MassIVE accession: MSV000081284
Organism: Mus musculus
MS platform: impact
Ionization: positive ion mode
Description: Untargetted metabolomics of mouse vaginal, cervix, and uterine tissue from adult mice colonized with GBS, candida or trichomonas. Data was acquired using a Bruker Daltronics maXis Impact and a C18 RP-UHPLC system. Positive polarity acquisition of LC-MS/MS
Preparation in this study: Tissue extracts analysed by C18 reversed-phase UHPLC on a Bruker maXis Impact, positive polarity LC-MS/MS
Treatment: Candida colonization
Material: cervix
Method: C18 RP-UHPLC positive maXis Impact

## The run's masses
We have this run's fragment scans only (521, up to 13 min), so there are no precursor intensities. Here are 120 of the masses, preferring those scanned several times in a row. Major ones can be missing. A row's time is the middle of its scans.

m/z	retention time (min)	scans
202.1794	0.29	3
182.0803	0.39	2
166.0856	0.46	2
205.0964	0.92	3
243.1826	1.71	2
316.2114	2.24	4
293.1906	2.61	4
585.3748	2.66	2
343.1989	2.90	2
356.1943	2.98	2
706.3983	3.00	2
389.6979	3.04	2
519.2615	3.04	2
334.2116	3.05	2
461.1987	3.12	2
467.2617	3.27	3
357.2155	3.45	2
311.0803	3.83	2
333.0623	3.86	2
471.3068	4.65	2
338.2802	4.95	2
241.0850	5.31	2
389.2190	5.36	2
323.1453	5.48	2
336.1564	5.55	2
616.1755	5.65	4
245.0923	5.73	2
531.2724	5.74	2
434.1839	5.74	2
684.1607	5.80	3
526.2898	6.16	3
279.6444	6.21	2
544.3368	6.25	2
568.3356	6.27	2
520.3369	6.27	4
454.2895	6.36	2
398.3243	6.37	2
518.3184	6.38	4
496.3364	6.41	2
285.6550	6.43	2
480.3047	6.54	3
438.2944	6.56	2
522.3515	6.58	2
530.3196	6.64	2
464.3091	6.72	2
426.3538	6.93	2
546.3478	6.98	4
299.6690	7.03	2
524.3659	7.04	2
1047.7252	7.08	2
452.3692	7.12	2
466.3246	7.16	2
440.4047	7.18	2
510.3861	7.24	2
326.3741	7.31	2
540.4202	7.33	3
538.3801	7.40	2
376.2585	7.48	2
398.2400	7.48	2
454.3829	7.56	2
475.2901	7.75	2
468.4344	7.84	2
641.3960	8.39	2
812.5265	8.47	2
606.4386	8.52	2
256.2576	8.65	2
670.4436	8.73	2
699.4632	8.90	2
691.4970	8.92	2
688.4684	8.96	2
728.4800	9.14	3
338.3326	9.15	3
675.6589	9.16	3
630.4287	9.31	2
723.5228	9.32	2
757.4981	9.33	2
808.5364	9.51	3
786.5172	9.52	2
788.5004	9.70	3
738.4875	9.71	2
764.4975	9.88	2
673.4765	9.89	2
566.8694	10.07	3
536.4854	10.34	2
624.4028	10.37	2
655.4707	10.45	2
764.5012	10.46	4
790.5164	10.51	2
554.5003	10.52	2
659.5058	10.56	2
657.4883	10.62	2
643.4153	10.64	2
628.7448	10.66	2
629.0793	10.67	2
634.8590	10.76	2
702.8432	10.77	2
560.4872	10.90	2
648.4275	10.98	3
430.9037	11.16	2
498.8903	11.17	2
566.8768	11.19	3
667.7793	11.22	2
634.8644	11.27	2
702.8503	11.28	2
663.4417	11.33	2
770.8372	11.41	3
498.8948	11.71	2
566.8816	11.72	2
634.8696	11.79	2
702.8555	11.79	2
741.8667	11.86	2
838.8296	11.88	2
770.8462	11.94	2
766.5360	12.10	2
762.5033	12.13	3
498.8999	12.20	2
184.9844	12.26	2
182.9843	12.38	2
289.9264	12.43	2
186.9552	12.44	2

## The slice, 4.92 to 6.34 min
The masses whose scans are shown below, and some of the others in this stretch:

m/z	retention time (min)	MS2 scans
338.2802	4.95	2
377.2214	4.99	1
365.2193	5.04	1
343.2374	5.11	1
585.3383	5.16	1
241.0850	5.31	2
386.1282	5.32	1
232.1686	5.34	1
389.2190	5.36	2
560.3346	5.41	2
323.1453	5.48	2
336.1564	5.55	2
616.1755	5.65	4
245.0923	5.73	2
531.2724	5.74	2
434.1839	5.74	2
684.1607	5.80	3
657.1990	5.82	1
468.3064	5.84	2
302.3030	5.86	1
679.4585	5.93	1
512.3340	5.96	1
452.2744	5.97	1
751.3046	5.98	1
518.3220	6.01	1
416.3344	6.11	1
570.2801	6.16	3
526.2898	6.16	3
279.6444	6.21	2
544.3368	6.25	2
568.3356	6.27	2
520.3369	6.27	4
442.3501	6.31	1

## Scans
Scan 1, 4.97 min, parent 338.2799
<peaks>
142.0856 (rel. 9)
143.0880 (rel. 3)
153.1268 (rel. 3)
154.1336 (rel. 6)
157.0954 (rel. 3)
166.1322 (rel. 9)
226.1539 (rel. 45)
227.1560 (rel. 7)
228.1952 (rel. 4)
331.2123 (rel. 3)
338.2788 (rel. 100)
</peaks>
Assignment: Ion formula probably C19H36N3O2+.
Peak assignments:
338.2788 = C19H36N3O2+ precursor
228.1952 = C13H26NO2+ (C6H10N2 lost)
226.1539 = C11H20N3O2+ (C8H16 lost)
166.1322 = C9H16N3+ (C10H20O2 lost)
157.0954 = C7H13N2O2+ (C12H23N lost)
154.1336 = C8H16N3+ (C11H20O2 lost)
153.1268 = C10H17O+ (C9H19N3O lost)
142.0856 = C7H12NO2+ (C12H24N2 lost)

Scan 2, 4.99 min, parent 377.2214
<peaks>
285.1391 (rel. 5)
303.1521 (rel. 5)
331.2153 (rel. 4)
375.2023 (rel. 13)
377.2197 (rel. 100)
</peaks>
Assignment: Ion formula probably C24H29N2O2+. A better scan would help confirm this.

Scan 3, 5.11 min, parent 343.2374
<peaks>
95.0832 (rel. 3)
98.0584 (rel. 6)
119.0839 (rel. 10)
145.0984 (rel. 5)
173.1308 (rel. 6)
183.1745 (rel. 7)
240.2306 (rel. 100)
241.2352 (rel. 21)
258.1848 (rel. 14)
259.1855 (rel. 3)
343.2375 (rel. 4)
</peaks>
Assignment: Candidate ion formulas, none certain: C21H31N2O2+, score 0.18. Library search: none.

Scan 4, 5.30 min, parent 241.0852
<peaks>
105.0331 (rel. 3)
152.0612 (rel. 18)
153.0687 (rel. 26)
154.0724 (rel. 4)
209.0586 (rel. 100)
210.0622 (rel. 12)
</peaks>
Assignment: Level 2: Methyl 2-benzoylbenzoate | C15H12O3 | [M+H]+ | COC(=O)c1ccccc1C(=O)c1ccccc1.
Peak assignments:
209.0586 = C14H9O2+ (CH4O lost)
153.0687 = C12H9+ (C3H4O3 lost)
105.0331 = C7H5O+ benzoyl

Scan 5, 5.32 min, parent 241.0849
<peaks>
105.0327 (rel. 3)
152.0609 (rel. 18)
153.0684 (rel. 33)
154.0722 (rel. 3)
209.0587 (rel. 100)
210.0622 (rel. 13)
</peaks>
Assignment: Neutral formula C15H12O3 ([M+H]+); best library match Methyl 2-benzoylbenzoate, SMILES COC(=O)c1ccccc1C(=O)c1ccccc1.
Peak assignments:
209.0587 = C14H9O2+ (CH4O lost)
153.0684 = C12H9+ (C3H4O3 lost)
105.0327 = C7H5O+ benzoyl

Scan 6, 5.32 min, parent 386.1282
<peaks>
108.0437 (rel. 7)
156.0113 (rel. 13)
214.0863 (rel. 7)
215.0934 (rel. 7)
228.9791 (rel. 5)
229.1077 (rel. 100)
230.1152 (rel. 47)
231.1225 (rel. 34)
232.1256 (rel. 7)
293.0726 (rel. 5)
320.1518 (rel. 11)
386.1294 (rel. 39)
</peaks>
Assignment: Ion C18H20N5O3S+, likely [M+H]+ of C18H19N5O3S; structure open. Likely class: Benzene and substituted derivatives.
Candidates for C18H19N5O3S [M+H]+, with the chance of each:
Nc1ccc(S(=O)(=O)Nc2nc3ccccc3nc2N2CCOCC2)cc1 0.11
none of these 0.89
Peak assignments:
386.1294 = C18H20N5O3S+ precursor
293.0726 = C17H13N2OS+ (CH7N3O2 lost)
231.1225 = C12H15N4O+ (C6H5NO2S lost)
230.1152 = C14H16NO2+ (C4H4N4OS lost)
215.0934 = C8H15N4OS+ (C10H5NO2 lost)
156.0113 = C6H6NO2S+
108.0437 = C6H6NO+

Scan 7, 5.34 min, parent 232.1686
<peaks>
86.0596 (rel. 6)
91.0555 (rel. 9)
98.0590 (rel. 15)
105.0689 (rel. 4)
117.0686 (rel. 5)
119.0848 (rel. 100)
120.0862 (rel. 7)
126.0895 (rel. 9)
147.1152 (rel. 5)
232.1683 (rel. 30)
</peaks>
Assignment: Ion C15H22NO+, likely [M+H]+ of C15H21NO; structure open. Likely class: Benzene and substituted derivatives.
Peak assignments:
232.1683 = C15H22NO+ precursor
147.1152 = C11H15+ (C4H7NO lost)
126.0895 = C7H12NO+ (C8H10 lost)
119.0848 = C9H11+ (C6H11NO lost)
117.0686 = C9H9+ (C6H13NO lost)
105.0689 = C8H9+ (C7H13NO lost)
98.0590 = C5H8NO+ (C10H14 lost)
86.0596 = C4H8NO+ (C11H14 lost)

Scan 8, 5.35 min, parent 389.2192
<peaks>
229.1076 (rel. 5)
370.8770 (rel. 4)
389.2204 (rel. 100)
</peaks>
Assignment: Ion formula probably C23H30N2NaO2+. A better scan would help confirm this.

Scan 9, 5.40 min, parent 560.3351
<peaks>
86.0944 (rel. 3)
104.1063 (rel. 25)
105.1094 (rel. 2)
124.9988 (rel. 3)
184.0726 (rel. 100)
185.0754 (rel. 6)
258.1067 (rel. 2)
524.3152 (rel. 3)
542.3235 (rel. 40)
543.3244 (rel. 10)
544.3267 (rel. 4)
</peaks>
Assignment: Likely the lipid LPC 20:4;O (C28H50NO8P, [M+H]+). A better scan would help confirm this.
Peak assignments:
542.3235 = C28H49NO7P+ (H2O lost)
104.1063 = C5H14NO+

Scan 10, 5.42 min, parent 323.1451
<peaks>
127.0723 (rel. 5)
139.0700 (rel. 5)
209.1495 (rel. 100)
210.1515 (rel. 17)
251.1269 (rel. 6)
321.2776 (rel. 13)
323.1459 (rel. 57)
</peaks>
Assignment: Ion formula probably C15H24NaO6+. A better scan would help confirm this.
Peak assignments:
323.1459 = C15H24NaO6+ precursor
251.1269 = C14H19O4+
209.1495 = C11H22NaO2+ (C4H2O4 lost)
127.0723 = C5H12NaO2+ (C10H12O4 lost)

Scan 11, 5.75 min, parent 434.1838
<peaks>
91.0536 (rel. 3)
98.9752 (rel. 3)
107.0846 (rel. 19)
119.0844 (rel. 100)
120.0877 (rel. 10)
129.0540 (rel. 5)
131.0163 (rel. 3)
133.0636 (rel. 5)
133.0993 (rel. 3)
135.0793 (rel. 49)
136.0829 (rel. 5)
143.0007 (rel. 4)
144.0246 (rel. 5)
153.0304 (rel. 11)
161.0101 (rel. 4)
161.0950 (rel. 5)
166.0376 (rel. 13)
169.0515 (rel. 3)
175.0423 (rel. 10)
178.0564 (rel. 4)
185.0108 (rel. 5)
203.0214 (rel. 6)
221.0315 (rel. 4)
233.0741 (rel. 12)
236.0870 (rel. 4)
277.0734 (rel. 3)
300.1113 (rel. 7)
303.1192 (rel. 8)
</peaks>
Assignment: Formula: undetermined. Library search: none.

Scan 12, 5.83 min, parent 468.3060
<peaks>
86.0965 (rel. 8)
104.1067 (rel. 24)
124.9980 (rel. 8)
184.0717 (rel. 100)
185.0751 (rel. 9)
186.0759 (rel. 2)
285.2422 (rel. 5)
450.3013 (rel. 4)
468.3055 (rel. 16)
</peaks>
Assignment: [M+H]+ of LPC 14:0, C22H46NO7P (rule-based lipid annotation).
Peak assignments:
468.3055 = C22H47NO7P+ precursor
184.0717 = C5H15NO4P+
124.9980 = C2H6O4P+
104.1067 = C5H14NO+
86.0965 = C5H12N+

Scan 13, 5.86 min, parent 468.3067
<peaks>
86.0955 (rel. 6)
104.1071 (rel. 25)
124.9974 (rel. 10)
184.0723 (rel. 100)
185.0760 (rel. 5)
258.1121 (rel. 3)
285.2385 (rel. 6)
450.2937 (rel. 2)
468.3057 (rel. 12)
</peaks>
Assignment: lysophosphatidylcholine; LPC 14:0; C22H46NO7P; [M+H]+.
Peak assignments:
468.3057 = C22H47NO7P+ precursor
285.2385 = C17H33O3+ (C5H14NO4P lost)
124.9974 = C2H6O4P+
104.1071 = C5H14NO+
86.0955 = C5H12N+

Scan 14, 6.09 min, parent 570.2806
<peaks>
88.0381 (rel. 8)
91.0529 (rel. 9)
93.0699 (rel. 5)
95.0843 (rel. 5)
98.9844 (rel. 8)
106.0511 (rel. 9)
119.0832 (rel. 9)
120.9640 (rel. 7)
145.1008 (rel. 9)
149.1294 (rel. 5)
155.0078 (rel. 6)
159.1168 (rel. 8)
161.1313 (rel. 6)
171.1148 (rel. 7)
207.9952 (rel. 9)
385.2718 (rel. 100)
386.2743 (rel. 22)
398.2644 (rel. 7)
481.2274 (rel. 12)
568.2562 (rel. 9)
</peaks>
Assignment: The ion is C28H45NO9P+. Likely class: Glycerophospholipids.
Peak assignments:
481.2274 = C25H38O7P+ (C3H7NO2 lost)
171.1148 = C13H15+
161.1313 = C12H17+
159.1168 = C12H15+
155.0078 = C3H8O5P+
145.1008 = C11H13+
119.0832 = C9H11+
98.9844 = H4O4P+
95.0843 = C7H11+
93.0699 = C7H9+
91.0529 = C7H7+
88.0381 = C3H6NO2+

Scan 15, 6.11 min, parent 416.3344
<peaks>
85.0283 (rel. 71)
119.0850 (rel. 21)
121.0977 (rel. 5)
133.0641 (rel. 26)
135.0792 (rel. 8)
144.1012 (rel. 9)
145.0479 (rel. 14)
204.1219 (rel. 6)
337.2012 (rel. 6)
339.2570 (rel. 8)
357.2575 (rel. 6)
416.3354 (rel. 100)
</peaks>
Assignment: Lipid: CAR 16:0;O (C23H45NO5, [M+H]+).
Peak assignments:
416.3354 = C23H46NO5+ precursor
357.2575 = C20H37O5+ (C3H9N lost)
204.1219 = C9H18NO4+
145.0479 = C6H9O4+
144.1012 = C7H14NO2+
135.0792 = C9H11O+
133.0641 = C9H9O+
119.0850 = C9H11+
85.0283 = C4H5O2+

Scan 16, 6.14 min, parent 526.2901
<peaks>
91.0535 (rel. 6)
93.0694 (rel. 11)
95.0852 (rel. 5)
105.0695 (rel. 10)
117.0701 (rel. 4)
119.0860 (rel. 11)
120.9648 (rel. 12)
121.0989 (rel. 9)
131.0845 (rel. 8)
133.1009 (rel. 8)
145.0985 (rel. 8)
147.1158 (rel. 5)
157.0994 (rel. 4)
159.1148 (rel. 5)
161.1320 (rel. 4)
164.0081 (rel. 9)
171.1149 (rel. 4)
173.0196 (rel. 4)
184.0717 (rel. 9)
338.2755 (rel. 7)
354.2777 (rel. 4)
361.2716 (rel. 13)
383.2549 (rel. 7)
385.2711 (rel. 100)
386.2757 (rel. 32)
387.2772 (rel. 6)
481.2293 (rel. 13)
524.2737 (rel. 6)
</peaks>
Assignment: The ion is C27H45NO7P+. Likely class: Glycerophospholipids.
Peak assignments:
481.2293 = C25H38O7P+ (C2H7N lost)
385.2711 = C25H37O3+ (C2H8NO4P lost)
361.2716 = C23H37O3+ (C4H8NO4P lost)
354.2777 = C24H36NO+ (C3H9O6P lost)
184.0717 = C5H15NO4P+
173.0196 = C3H10O6P+
171.1149 = C13H15+
164.0081 = C4H7NO4P+
159.1148 = C12H15+
157.0994 = C12H13+
147.1158 = C11H15+
145.0985 = C11H13+
133.1009 = C10H13+
131.0845 = C10H11+
121.0989 = C9H13+
119.0860 = C9H11+
105.0695 = C8H9+
95.0852 = C7H11+
93.0694 = C7H9+
91.0535 = C7H7+

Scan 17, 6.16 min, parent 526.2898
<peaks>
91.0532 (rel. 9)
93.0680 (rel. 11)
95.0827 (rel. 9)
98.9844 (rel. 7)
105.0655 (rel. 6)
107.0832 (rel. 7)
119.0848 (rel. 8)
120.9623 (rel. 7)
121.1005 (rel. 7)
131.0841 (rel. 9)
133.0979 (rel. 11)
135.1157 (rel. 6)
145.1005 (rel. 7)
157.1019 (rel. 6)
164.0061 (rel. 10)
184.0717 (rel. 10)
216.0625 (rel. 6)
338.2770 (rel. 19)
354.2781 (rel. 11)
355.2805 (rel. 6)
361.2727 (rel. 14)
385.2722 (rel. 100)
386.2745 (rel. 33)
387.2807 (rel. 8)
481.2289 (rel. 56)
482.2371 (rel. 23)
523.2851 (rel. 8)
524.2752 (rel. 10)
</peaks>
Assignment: The ion is C27H45NO7P+. Likely class: Glycerophospholipids.
Peak assignments:
481.2289 = C25H38O7P+ (C2H7N lost)
385.2722 = C25H37O3+ (C2H8NO4P lost)
361.2727 = C23H37O3+ (C4H8NO4P lost)
355.2805 = C21H39O4+ (C6H6NO3P lost)
354.2781 = C24H36NO+ (C3H9O6P lost)
184.0717 = C5H15NO4P+
145.1005 = C11H13+
135.1157 = C10H15+
131.0841 = C10H11+
121.1005 = C9H13+
119.0848 = C9H11+
107.0832 = C8H11+
98.9844 = H4O4P+
93.0680 = C7H9+
91.0532 = C7H7+

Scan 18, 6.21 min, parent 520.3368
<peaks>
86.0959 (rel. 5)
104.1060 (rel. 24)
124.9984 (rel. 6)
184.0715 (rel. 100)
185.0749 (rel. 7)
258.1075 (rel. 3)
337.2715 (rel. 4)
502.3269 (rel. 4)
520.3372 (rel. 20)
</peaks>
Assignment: [M+H]+ of LPC 18:2, C26H50NO7P (rule-based lipid annotation).
Peak assignments:
520.3372 = C26H51NO7P+ precursor
502.3269 = C26H49NO6P+ (H2O lost)
184.0715 = C5H15NO4P+
124.9984 = C2H6O4P+
104.1060 = C5H14NO+
86.0959 = C5H12N+

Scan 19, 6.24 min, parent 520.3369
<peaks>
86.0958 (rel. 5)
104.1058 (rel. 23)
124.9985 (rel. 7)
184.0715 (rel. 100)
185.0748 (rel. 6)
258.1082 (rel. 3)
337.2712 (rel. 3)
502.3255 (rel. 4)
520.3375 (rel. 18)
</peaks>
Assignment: [M+H]+ of LPC 18:2, C26H50NO7P (rule-based lipid annotation).
Peak assignments:
520.3375 = C26H51NO7P+ precursor
184.0715 = C5H15NO4P+
124.9985 = C2H6O4P+
104.1058 = C5H14NO+
86.0958 = C5H12N+

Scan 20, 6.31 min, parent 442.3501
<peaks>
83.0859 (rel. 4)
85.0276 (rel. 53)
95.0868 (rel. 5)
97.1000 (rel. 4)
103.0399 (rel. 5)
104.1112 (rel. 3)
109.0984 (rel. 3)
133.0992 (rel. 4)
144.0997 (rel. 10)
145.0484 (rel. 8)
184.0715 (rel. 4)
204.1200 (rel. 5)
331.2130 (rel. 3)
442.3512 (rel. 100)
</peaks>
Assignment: Fragments are those of a acylcarnitine. Mass fits CAR 18:1;O, C25H47NO5, as [M+H]+.
Peak assignments:
442.3512 = C25H48NO5+ precursor
204.1200 = C9H18NO4+
145.0484 = C6H9O4+
144.0997 = C7H14NO2+
133.0992 = C10H13+
97.1000 = C7H13+
85.0276 = C4H5O2+
83.0859 = C6H11+

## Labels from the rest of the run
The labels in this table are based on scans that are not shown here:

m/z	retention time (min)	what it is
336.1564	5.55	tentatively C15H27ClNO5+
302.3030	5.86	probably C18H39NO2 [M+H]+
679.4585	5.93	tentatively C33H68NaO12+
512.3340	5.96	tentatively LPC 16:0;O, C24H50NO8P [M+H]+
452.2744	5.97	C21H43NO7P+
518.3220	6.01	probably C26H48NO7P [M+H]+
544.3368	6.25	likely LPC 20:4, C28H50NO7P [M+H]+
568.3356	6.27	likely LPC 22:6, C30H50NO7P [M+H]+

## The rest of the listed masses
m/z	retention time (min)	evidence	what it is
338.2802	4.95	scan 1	tentatively C19H36N3O2+
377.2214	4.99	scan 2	tentatively C24H29N2O2+
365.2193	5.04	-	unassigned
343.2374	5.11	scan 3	unassigned
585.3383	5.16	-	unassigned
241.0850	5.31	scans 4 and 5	putatively Methyl 2-benzoylbenzoate, C15H12O3 [M+H]+, usually a lab contaminant
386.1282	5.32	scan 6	probably C18H19N5O3S [M+H]+
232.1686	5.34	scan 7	probably C15H21NO [M+H]+
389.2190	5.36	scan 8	tentatively C23H30N2NaO2+
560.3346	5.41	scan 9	likely LPC 20:4;O, C28H50NO8P [M+H]+
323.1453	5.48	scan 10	tentatively C15H24NaO6+
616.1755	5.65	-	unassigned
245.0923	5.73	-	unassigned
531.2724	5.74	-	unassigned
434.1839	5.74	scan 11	unassigned
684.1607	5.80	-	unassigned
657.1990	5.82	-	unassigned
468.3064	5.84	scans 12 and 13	LPC 14:0, C22H46NO7P [M+H]+
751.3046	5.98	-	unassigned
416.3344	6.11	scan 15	CAR 16:0;O, C23H45NO5 [M+H]+
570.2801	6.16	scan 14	C28H45NO9P+
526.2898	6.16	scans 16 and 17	C27H45NO7P+
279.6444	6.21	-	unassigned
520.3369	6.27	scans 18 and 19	LPC 18:2, C26H50NO7P [M+H]+
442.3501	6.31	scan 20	CAR 18:1;O, C25H47NO5 [M+H]+